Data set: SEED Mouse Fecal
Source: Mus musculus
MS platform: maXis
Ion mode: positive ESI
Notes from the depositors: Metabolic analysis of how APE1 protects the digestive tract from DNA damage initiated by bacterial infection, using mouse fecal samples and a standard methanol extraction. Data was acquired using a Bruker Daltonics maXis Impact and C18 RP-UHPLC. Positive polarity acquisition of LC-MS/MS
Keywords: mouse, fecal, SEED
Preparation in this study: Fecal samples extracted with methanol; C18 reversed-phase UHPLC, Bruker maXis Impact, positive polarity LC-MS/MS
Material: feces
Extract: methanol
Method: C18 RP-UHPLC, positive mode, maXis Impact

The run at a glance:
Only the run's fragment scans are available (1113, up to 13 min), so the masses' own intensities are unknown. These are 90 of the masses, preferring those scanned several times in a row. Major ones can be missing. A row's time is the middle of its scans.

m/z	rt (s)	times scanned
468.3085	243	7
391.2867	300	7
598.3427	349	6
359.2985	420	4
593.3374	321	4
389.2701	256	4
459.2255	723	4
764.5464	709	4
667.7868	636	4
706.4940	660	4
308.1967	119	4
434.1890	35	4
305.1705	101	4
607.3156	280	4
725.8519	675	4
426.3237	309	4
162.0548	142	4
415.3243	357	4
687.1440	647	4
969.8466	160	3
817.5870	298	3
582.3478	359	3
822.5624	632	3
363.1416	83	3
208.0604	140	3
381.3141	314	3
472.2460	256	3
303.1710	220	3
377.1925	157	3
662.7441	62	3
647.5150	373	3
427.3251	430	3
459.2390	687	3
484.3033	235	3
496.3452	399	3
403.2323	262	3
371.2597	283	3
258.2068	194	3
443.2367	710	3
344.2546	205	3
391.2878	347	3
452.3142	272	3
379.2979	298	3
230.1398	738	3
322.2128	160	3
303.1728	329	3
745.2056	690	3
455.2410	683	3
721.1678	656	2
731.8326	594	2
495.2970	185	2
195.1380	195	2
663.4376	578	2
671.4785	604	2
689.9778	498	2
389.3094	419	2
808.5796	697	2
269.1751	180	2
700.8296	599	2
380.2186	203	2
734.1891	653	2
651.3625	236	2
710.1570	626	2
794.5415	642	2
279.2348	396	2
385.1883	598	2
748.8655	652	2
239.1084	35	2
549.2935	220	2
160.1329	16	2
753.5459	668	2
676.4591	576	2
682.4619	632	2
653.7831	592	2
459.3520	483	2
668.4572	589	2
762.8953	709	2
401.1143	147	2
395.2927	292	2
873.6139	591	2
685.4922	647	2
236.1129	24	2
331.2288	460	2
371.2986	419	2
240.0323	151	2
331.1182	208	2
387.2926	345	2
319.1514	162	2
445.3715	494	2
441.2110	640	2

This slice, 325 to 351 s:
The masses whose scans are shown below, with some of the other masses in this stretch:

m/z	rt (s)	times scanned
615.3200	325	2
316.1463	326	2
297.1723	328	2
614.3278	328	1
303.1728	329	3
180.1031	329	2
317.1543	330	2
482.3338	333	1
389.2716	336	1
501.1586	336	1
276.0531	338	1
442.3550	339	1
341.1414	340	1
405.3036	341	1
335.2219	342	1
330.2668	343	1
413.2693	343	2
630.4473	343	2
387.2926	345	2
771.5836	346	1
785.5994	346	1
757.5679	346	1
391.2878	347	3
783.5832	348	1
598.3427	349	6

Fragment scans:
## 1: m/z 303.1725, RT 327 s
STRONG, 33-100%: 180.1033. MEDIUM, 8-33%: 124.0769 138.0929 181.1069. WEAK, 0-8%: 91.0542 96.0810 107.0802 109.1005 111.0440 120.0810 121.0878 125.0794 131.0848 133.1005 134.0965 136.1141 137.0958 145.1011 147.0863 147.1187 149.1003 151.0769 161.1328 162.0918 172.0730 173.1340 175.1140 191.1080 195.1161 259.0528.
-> Tentative composition C17H23N2O3+.
Annotated peaks:
  96.0810 C6H10N+
  109.1005 C8H13+
  121.0878 C5H13O3+
  124.0769 C7H10NO+
  138.0929 C8H12NO+
  145.1011 C11H13+
  162.0918 C10H12NO+
  180.1033 C10H14NO2+

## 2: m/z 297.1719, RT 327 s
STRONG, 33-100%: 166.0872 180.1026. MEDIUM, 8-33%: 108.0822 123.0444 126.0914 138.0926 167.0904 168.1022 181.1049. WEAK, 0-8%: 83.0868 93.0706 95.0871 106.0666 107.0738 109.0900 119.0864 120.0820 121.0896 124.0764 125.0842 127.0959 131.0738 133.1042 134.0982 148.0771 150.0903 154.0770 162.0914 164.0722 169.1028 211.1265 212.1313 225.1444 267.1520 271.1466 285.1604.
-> Low-mass fragments fit 108.0822 C7H10N+. Candidate ion formulas, none certain: C17H21N4O+, score 0.31.

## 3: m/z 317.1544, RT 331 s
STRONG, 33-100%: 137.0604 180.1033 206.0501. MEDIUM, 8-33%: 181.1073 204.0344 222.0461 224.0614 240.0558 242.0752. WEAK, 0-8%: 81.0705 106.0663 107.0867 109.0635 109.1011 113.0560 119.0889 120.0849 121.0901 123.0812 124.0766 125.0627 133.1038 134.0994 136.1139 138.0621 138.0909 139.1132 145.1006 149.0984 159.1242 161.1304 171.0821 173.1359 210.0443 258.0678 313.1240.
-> Candidate ion formulas, none certain: C14H25N2O4S+, score 0.13.

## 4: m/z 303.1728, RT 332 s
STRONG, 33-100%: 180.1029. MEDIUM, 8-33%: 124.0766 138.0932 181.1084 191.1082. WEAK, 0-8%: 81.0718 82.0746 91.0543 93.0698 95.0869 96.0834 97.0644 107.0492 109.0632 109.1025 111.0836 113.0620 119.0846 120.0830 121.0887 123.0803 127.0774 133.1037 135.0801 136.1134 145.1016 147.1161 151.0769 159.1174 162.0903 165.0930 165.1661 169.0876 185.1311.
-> Tentative composition C17H23N2O3+. A better scan would help confirm this.
Annotated peaks:
  97.0644 C6H9O+
  109.1025 C8H13+
  119.0846 C9H11+
  120.0830 C8H10N+
  123.0803 C8H11O+
  124.0766 C7H10NO+
  136.1134 C9H14N+
  138.0932 C8H12NO+
  159.1174 C12H15+
  169.0876 C9H13O3+
  180.1029 C10H14NO2+
  191.1082 C12H15O2+

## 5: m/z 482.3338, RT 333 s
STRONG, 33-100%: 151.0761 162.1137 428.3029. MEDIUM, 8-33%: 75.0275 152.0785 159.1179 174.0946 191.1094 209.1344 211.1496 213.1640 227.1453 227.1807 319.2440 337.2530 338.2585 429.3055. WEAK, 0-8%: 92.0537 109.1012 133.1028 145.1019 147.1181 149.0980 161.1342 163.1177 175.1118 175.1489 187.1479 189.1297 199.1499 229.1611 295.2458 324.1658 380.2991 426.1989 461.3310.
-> C27H48NO4S+; most likely C27H47NO4S as [M+H]+. No structure assigned. A better scan would help confirm this.
Candidates for C27H47NO4S [M+H]+, with the chance of each:
  CSCCNC(=O)CCC(C)C1CCC2C3C(O)CC4CC(O)CCC4(C)C3CC(O)C12C, p=0.29
  CSCCNC(=O)CCC(C)C1CCC2C3C(O)C(O)C4CC(O)CCC4(C)C3CCC12C, p=0.11
  other, p=0.60
Annotated peaks:
  75.0275 C3H7S+
  92.0537 C3H10NS+
  109.1012 C8H13+
  133.1028 C10H13+
  145.1019 C11H13+
  147.1181 C11H15+
  149.0980 C10H13O+
  151.0761 C9H11O2+
  159.1179 C12H15+
  161.1342 C12H17+
  162.1137 C7H16NO3+
  174.0946 C8H16NOS+
  175.1118 C12H15O+
  175.1489 C13H19+
  187.1479 C14H19+
  211.1496 C16H19+
  213.1640 C16H21+
  227.1807 C17H23+
  295.2458 C19H35S+
  324.1658 C17H26NO3S+
  337.2530 C24H33O+
  428.3029 C27H42NOS+

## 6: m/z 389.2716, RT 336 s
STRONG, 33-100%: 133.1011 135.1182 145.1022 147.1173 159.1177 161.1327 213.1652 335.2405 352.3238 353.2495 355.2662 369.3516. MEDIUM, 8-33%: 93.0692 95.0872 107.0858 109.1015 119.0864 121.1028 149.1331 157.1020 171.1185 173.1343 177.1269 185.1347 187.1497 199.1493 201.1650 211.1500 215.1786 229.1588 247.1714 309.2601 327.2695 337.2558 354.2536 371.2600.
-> Composition C24H37O4+; not identified further. Likely class: Steroids and steroid derivatives. A better scan would help confirm this.
Annotated peaks:
  93.0692 C7H9+
  95.0872 C7H11+
  107.0858 C8H11+
  109.1015 C8H13+
  119.0864 C9H11+
  121.1028 C9H13+
  133.1011 C10H13+
  135.1182 C10H15+
  145.1022 C11H13+
  147.1173 C11H15+
  149.1331 C11H17+
  157.1020 C12H13+
  159.1177 C12H15+
  161.1327 C12H17+
  171.1185 C13H15+
  173.1343 C13H17+
  177.1269 C12H17O+
  185.1347 C14H17+
  187.1497 C14H19+
  199.1493 C15H19+
  201.1650 C15H21+
  211.1500 C16H19+
  213.1652 C16H21+
  215.1786 C16H23+
  229.1588 C16H21O+
  247.1714 C16H23O2+
  309.2601 C23H33+
  327.2695 C23H35O+
  335.2405 C24H31O+
  353.2495 C24H33O2+
  371.2600 C24H35O3+

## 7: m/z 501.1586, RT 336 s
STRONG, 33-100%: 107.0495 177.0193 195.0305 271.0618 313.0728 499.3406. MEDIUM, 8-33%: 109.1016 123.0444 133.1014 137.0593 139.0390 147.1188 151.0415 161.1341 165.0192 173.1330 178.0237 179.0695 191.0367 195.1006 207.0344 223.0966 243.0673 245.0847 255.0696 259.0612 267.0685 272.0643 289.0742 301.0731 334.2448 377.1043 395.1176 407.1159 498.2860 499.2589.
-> C29H25O8+; most likely C29H24O8 as [M+H]+. No structure assigned. A better scan would help confirm this.
Candidates for C29H24O8 [M+H]+, with the chance of each:
  gericudranin D, O=C1c2c(O)c(Cc3ccc(O)cc3)c(O)c(Cc3ccc(O)cc3)c2OC(c2ccc(O)cc2)C1O, p=0.12
  other, p=0.88
Annotated peaks:
  107.0495 C7H7O+
  109.1016 C8H13+
  133.1014 C10H13+
  137.0593 C8H9O2+
  139.0390 C7H7O3+
  147.1188 C11H15+
  165.0192 C8H5O4+
  173.1330 C13H17+
  177.0193 C9H5O4+
  179.0695 C10H11O3+
  191.0367 C10H7O4+
  195.0305 C9H7O5+
  195.1006 C11H15O3+
  223.0966 C12H15O4+
  243.0673 C14H11O4+
  259.0612 C14H11O5+
  267.0685 C16H11O4+
  271.0618 C15H11O5+
  289.0742 C15H13O6+
  301.0731 C16H13O6+
  313.0728 C17H13O6+
  377.1043 C22H17O6+
  395.1176 C22H19O7+
  407.1159 C23H19O7+

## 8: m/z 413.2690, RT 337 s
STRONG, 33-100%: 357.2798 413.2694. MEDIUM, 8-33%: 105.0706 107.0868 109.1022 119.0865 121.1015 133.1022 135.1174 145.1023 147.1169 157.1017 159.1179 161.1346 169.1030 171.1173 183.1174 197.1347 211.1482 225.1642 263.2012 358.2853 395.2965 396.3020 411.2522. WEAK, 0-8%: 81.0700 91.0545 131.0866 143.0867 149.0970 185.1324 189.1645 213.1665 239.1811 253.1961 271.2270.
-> C24H38NaO4+; most likely C24H38O4 as [M+Na]+. No structure assigned. Likely class: Steroids and steroid derivatives.
Candidates for C24H38O4 [M+Na]+, with the chance of each:
  Apocholic acid, CC(CCC(=O)O)C1CCC2=C3CCC4CC(O)CCC4(C)C3CC(O)C21C, p=0.11
  3beta,7beta-Dihydroxychol-5-en-24-oic Acid, CC(CCC(=O)O)C1CCC2C3C(O)C=C4CC(O)CCC4(C)C3CCC12C, p=0.05
  other, p=0.84
Annotated peaks:
  81.0700 C6H9+
  91.0545 C7H7+
  105.0706 C8H9+
  107.0868 C8H11+
  109.1022 C8H13+
  119.0865 C9H11+
  121.1015 C9H13+
  131.0866 C10H11+
  133.1022 C10H13+
  135.1174 C10H15+
  143.0867 C11H11+
  145.1023 C11H13+
  147.1169 C11H15+
  149.0970 C10H13O+
  157.1017 C12H13+
  159.1179 C12H15+
  161.1346 C12H17+
  169.1030 C13H13+
  171.1173 C13H15+
  183.1174 C14H15+
  189.1645 C14H21+
  197.1347 C15H17+
  213.1665 C16H21+
  239.1811 C18H23+
  271.2270 C16H31O3+
  413.2694 precursor

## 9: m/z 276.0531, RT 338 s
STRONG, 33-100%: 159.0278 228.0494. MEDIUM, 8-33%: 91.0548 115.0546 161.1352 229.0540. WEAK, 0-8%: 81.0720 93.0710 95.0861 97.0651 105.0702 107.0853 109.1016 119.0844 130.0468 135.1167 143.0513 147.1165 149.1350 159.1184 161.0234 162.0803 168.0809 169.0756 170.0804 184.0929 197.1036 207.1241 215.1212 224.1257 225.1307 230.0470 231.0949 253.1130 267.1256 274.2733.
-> Tentative composition C14H14NOS2+.
Annotated peaks:
  81.0720 C6H9+
  91.0548 C7H7+
  93.0710 C7H9+
  97.0651 C6H9O+
  105.0702 C8H9+
  107.0853 C8H11+
  115.0546 C9H7+
  119.0844 C9H11+
  159.0278 C10H7S+
  168.0809 C12H10N+
  228.0494 C13H10NOS+

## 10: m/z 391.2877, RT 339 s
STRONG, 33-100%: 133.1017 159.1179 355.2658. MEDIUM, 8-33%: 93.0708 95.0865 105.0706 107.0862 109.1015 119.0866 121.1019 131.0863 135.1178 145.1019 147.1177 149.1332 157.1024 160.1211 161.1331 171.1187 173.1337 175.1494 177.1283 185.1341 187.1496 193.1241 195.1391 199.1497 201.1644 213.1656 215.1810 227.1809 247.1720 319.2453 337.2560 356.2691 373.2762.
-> Appears at about the same time as scan 8, and the two masses fit one molecule, C24H38O4, as [M+Na]+ there and [M+H]+ here. So this ion is probably C24H39O4+.
Candidates, with the chance of each:
  CC(CCC(=O)O)C1CCC2C3CC(=O)C4CC(O)CCC4(C)C3CCC12C as [M+H]+, p=0.14
  3beta,7beta-Dihydroxychol-5-en-24-oic Acid, CC(CCC(=O)O)C1CCC2C3C(O)C=C4CC(O)CCC4(C)C3CCC12C as [M+H]+, p=0.06
  Muricholic acid, CC(CCC(=O)O)C1CCC2C3C(O)C(O)C4CC(O)CCC4(C)C3CCC12C as [M+H-H2O]+, p=0.04
  12alpha-hydroxy-3-oxo-5beta-cholan-24-oate, CC(CCC(=O)O)C1CCC2C3CCC4CC(=O)CCC4(C)C3CC(O)C12C as [M+H]+, p=0.03
  other, p=0.73
Annotated peaks:
  93.0708 C7H9+
  95.0865 C7H11+
  105.0706 C8H9+
  107.0862 C8H11+
  109.1015 C8H13+
  119.0866 C9H11+
  121.1019 C9H13+
  131.0863 C10H11+
  133.1017 C10H13+
  135.1178 C10H15+
  145.1019 C11H13+
  147.1177 C11H15+
  149.1332 C11H17+
  157.1024 C12H13+
  159.1179 C12H15+
  161.1331 C12H17+
  171.1187 C13H15+
  173.1337 C13H17+
  175.1494 C13H19+
  177.1283 C12H17O+
  185.1341 C14H17+
  187.1496 C14H19+
  193.1241 C12H17O2+
  195.1391 C12H19O2+
  199.1497 C15H19+
  201.1644 C15H21+
  213.1656 C16H21+
  215.1810 C16H23+
  227.1809 C17H23+
  247.1720 C16H23O2+
  319.2453 C24H31+
  337.2560 C24H33O+
  355.2658 C24H35O2+
  373.2762 C24H37O3+

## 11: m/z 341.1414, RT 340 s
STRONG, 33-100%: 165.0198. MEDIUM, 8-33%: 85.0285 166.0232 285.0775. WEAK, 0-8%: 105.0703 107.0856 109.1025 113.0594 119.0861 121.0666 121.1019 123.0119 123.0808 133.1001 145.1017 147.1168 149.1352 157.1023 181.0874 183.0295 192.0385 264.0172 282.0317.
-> [M+H]+ of C20H20O5; best candidate, uncertain: 8-Prenylnaringenin, CC(C)=CCc1c(O)cc(O)c2c1OC(c1ccc(O)cc1)CC2=O.
Candidates for C20H20O5 [M+H]+, with the chance of each:
  8-Prenylnaringenin, CC(C)=CCc1c(O)cc(O)c2c1OC(c1ccc(O)cc1)CC2=O, p=0.59
  6-Prenylnaringenin, CC(C)=CCc1c(O)cc2c(c1O)C(=O)CC(c1ccc(O)cc1)O2, p=0.04
  other, p=0.37
Annotated peaks:
  85.0285 C4H5O2+
  109.1025 C8H13+
  123.0808 C8H11O+
  145.1017 C11H13+
  165.0198 C8H5O4+
  183.0295 C8H7O5+
  285.0775 C16H13O5+

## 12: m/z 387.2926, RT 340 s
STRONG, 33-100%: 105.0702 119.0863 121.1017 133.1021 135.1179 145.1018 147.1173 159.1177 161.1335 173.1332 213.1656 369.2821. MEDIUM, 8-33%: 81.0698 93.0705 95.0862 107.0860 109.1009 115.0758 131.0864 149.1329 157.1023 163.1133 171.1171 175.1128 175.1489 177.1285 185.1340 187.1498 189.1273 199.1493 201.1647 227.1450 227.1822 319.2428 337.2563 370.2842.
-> [M+H-2H2O]+ of C25H42O5; probably COC(=O)CCC(C)C1CCC2C3C(O)C(O)C4CC(O)CCC4(C)C3CCC12C or a near isomer.
Candidates, with the chance of each:
  COC(=O)CCC(C)C1CCC2C3C(O)C(O)C4CC(O)CCC4(C)C3CCC12C as [M+H-2H2O]+, p=0.23
  COC(=O)CCC(C)C1CCC2C3C(O)CC4(O)CC(O)CCC4(C)C3CCC12C as [M+H-2H2O]+, p=0.08
  COC(=O)CCC(C)C1CCC2C3CC(=O)C4CC(O)CCC4(C)C3CCC12C as [M+H-H2O]+, p=0.04
  other, p=0.65
Annotated peaks:
  81.0698 C6H9+
  93.0705 C7H9+
  95.0862 C7H11+
  105.0702 C8H9+
  107.0860 C8H11+
  109.1009 C8H13+
  115.0758 C6H11O2+
  119.0863 C9H11+
  121.1017 C9H13+
  131.0864 C10H11+
  133.1021 C10H13+
  135.1179 C10H15+
  145.1018 C11H13+
  147.1173 C11H15+
  149.1329 C11H17+
  157.1023 C12H13+
  159.1177 C12H15+
  161.1335 C12H17+
  163.1133 C11H15O+
  171.1171 C13H15+
  173.1332 C13H17+
  175.1128 C12H15O+
  175.1489 C13H19+
  177.1285 C12H17O+
  185.1340 C14H17+
  187.1498 C14H19+
  189.1273 C13H17O+
  199.1493 C15H19+
  201.1647 C15H21+
  213.1656 C16H21+
  227.1450 C16H19O+
  227.1822 C17H23+
  319.2428 C24H31+
  337.2563 C24H33O+
  369.2821 C25H37O2+

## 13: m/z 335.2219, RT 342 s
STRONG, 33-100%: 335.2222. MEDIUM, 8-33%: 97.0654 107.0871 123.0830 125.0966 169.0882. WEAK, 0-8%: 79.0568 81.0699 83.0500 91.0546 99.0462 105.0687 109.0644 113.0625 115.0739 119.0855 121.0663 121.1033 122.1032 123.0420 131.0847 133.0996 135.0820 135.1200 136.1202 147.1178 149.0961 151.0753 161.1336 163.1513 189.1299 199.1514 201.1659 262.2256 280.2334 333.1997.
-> Tentative composition C20H31O4+.
Annotated peaks:
  81.0699 C6H9+
  83.0500 C5H7O+
  91.0546 C7H7+
  97.0654 C6H9O+
  99.0462 C5H7O2+
  105.0687 C8H9+
  107.0871 C8H11+
  109.0644 C7H9O+
  115.0739 C6H11O2+
  119.0855 C9H11+
  121.0663 C8H9O+
  121.1033 C9H13+
  125.0966 C8H13O+
  131.0847 C10H11+
  135.0820 C9H11O+
  147.1178 C11H15+
  149.0961 C10H13O+
  151.0753 C9H11O2+
  161.1336 C12H17+
  169.0882 C9H13O3+
  189.1299 C13H17O+
  201.1659 C15H21+
  335.2222 precursor

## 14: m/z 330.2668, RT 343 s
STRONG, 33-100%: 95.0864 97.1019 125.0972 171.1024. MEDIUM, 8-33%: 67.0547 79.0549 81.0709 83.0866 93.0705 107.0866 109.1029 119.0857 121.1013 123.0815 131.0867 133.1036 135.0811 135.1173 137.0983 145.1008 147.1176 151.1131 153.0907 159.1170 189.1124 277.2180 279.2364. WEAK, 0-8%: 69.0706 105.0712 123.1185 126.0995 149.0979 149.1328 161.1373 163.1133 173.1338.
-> Tentative composition C18H36NO4+. A better scan would help confirm this.
Annotated peaks:
  67.0547 C5H7+
  69.0706 C5H9+
  79.0549 C6H7+
  81.0709 C6H9+
  83.0866 C6H11+
  93.0705 C7H9+
  95.0864 C7H11+
  97.1019 C7H13+
  105.0712 C8H9+
  107.0866 C8H11+
  109.1029 C8H13+
  119.0857 C9H11+
  121.1013 C9H13+
  123.0815 C8H11O+
  123.1185 C9H15+
  125.0972 C8H13O+
  131.0867 C10H11+
  135.0811 C9H11O+
  135.1173 C10H15+
  137.0983 C9H13O+
  145.1008 C11H13+
  147.1176 C11H15+
  149.0979 C10H13O+
  149.1328 C11H17+
  151.1131 C10H15O+
  153.0907 C9H13O2+
  159.1170 C12H15+
  163.1133 C11H15O+
  171.1024 C9H15O3+
  173.1338 C13H17+
  189.1124 C9H17O4+
  277.2180 C18H29O2+

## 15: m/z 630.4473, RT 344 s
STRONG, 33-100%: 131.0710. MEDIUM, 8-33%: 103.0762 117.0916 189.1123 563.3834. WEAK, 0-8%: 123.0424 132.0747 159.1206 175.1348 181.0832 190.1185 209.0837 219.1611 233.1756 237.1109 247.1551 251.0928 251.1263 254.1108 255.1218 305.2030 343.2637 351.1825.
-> C30H64NO12+; most likely C30H60O12 as [M+NH4]+. No structure assigned.
Candidates for C30H60O12 [M+NH4]+, with the chance of each:
  CC(O)COC(C)COC(C)COC(C)COC(C)COC(C)COC(C)COC(C)COC(C)COC(C)C(=O)O (in silico), p=0.17
  CC(O)COC(C)COC(C)COC(C)COC(C)COC(C)COC(C)COC(C)COC(C)COCCC(=O)O, p=0.06
  other, p=0.77
Annotated peaks:
  103.0762 C5H11O2+
  117.0916 C6H13O2+
  131.0710 C6H11O3+
  175.1348 C9H19O3+
  189.1123 C9H17O4+
  247.1551 C12H23O5+
  255.1218 C13H19O5+
  343.2637 C23H35O2+
  563.3834 C29H55O10+

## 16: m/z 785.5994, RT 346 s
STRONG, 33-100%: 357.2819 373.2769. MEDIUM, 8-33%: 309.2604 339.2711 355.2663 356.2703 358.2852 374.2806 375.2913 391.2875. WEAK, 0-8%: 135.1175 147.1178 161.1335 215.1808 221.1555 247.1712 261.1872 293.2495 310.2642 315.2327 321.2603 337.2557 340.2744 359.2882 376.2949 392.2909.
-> Composition C48H81O8+; not identified further. A better scan would help confirm this.
Annotated peaks:
  309.2604 C23H33+
  339.2711 C24H35O+
  355.2663 C24H35O2+
  357.2819 C24H37O2+
  373.2769 C24H37O3+
  375.2913 C24H39O3+
  391.2875 C24H39O4+

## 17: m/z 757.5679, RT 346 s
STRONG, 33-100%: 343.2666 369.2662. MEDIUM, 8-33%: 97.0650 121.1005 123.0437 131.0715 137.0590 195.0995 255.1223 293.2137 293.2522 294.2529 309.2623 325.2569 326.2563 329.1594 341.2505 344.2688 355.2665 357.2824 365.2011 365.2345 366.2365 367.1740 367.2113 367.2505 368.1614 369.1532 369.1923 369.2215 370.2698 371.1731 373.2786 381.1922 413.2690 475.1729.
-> Candidate ion formulas, none certain: C46H77O8+, score 0.14.

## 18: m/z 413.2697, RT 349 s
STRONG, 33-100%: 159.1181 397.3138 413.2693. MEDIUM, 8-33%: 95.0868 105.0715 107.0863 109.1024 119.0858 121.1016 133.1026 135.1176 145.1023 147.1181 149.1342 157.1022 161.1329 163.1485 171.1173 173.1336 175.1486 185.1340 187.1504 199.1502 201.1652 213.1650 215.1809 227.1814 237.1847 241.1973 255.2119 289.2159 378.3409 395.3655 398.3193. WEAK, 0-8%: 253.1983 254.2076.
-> Composition C24H38NaO4+; not identified further. Likely class: Steroids and steroid derivatives.
Annotated peaks:
  95.0868 C7H11+
  105.0715 C8H9+
  107.0863 C8H11+
  109.1024 C8H13+
  119.0858 C9H11+
  121.1016 C9H13+
  133.1026 C10H13+
  135.1176 C10H15+
  145.1023 C11H13+
  147.1181 C11H15+
  149.1342 C11H17+
  157.1022 C12H13+
  159.1181 C12H15+
  161.1329 C12H17+
  163.1485 C12H19+
  171.1173 C13H15+
  173.1336 C13H17+
  175.1486 C13H19+
  185.1340 C14H17+
  187.1504 C14H19+
  199.1502 C15H19+
  201.1652 C15H21+
  213.1650 C16H21+
  215.1809 C16H23+
  227.1814 C17H23+
  241.1973 C18H25+
  253.1983 C19H25+
  413.2693 precursor

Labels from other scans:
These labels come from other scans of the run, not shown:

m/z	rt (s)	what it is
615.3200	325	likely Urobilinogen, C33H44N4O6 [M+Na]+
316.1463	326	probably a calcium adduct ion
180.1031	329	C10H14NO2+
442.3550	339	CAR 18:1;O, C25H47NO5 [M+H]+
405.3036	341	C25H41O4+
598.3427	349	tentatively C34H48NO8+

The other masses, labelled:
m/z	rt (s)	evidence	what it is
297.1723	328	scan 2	unknown
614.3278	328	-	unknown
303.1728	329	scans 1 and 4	tentatively C17H23N2O3+
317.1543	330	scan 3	unknown
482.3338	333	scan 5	probably C27H47NO4S [M+H]+
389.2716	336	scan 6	probably C24H37O4+
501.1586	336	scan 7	probably C29H24O8 [M+H]+
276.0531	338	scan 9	tentatively C14H14NOS2+
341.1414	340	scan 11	tentatively 8-Prenylnaringenin, C20H20O5 [M+H]+
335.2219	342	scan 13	tentatively C20H31O4+
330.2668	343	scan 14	tentatively C18H36NO4+
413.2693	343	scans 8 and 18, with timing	probably [M+Na]+ of the molecule that gives 391.2878 (C24H38O4)
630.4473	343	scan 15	probably C30H60O12 [M+NH4]+
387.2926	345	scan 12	likely COC(=O)CCC(C)C1CCC2C3C(O)C(O)C4CC(O)CCC4(C)C3CCC12C or an isomer, C25H42O5 [M+H-2H2O]+
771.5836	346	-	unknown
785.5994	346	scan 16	probably C48H81O8+
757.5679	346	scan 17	unknown
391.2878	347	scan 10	probably C24H38O4 [M+H]+
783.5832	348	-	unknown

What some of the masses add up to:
- At 347 s, 2 masses probably come from one molecule, C24H38O4: 391.2878 [M+H]+ and 413.2693 [M+Na]+.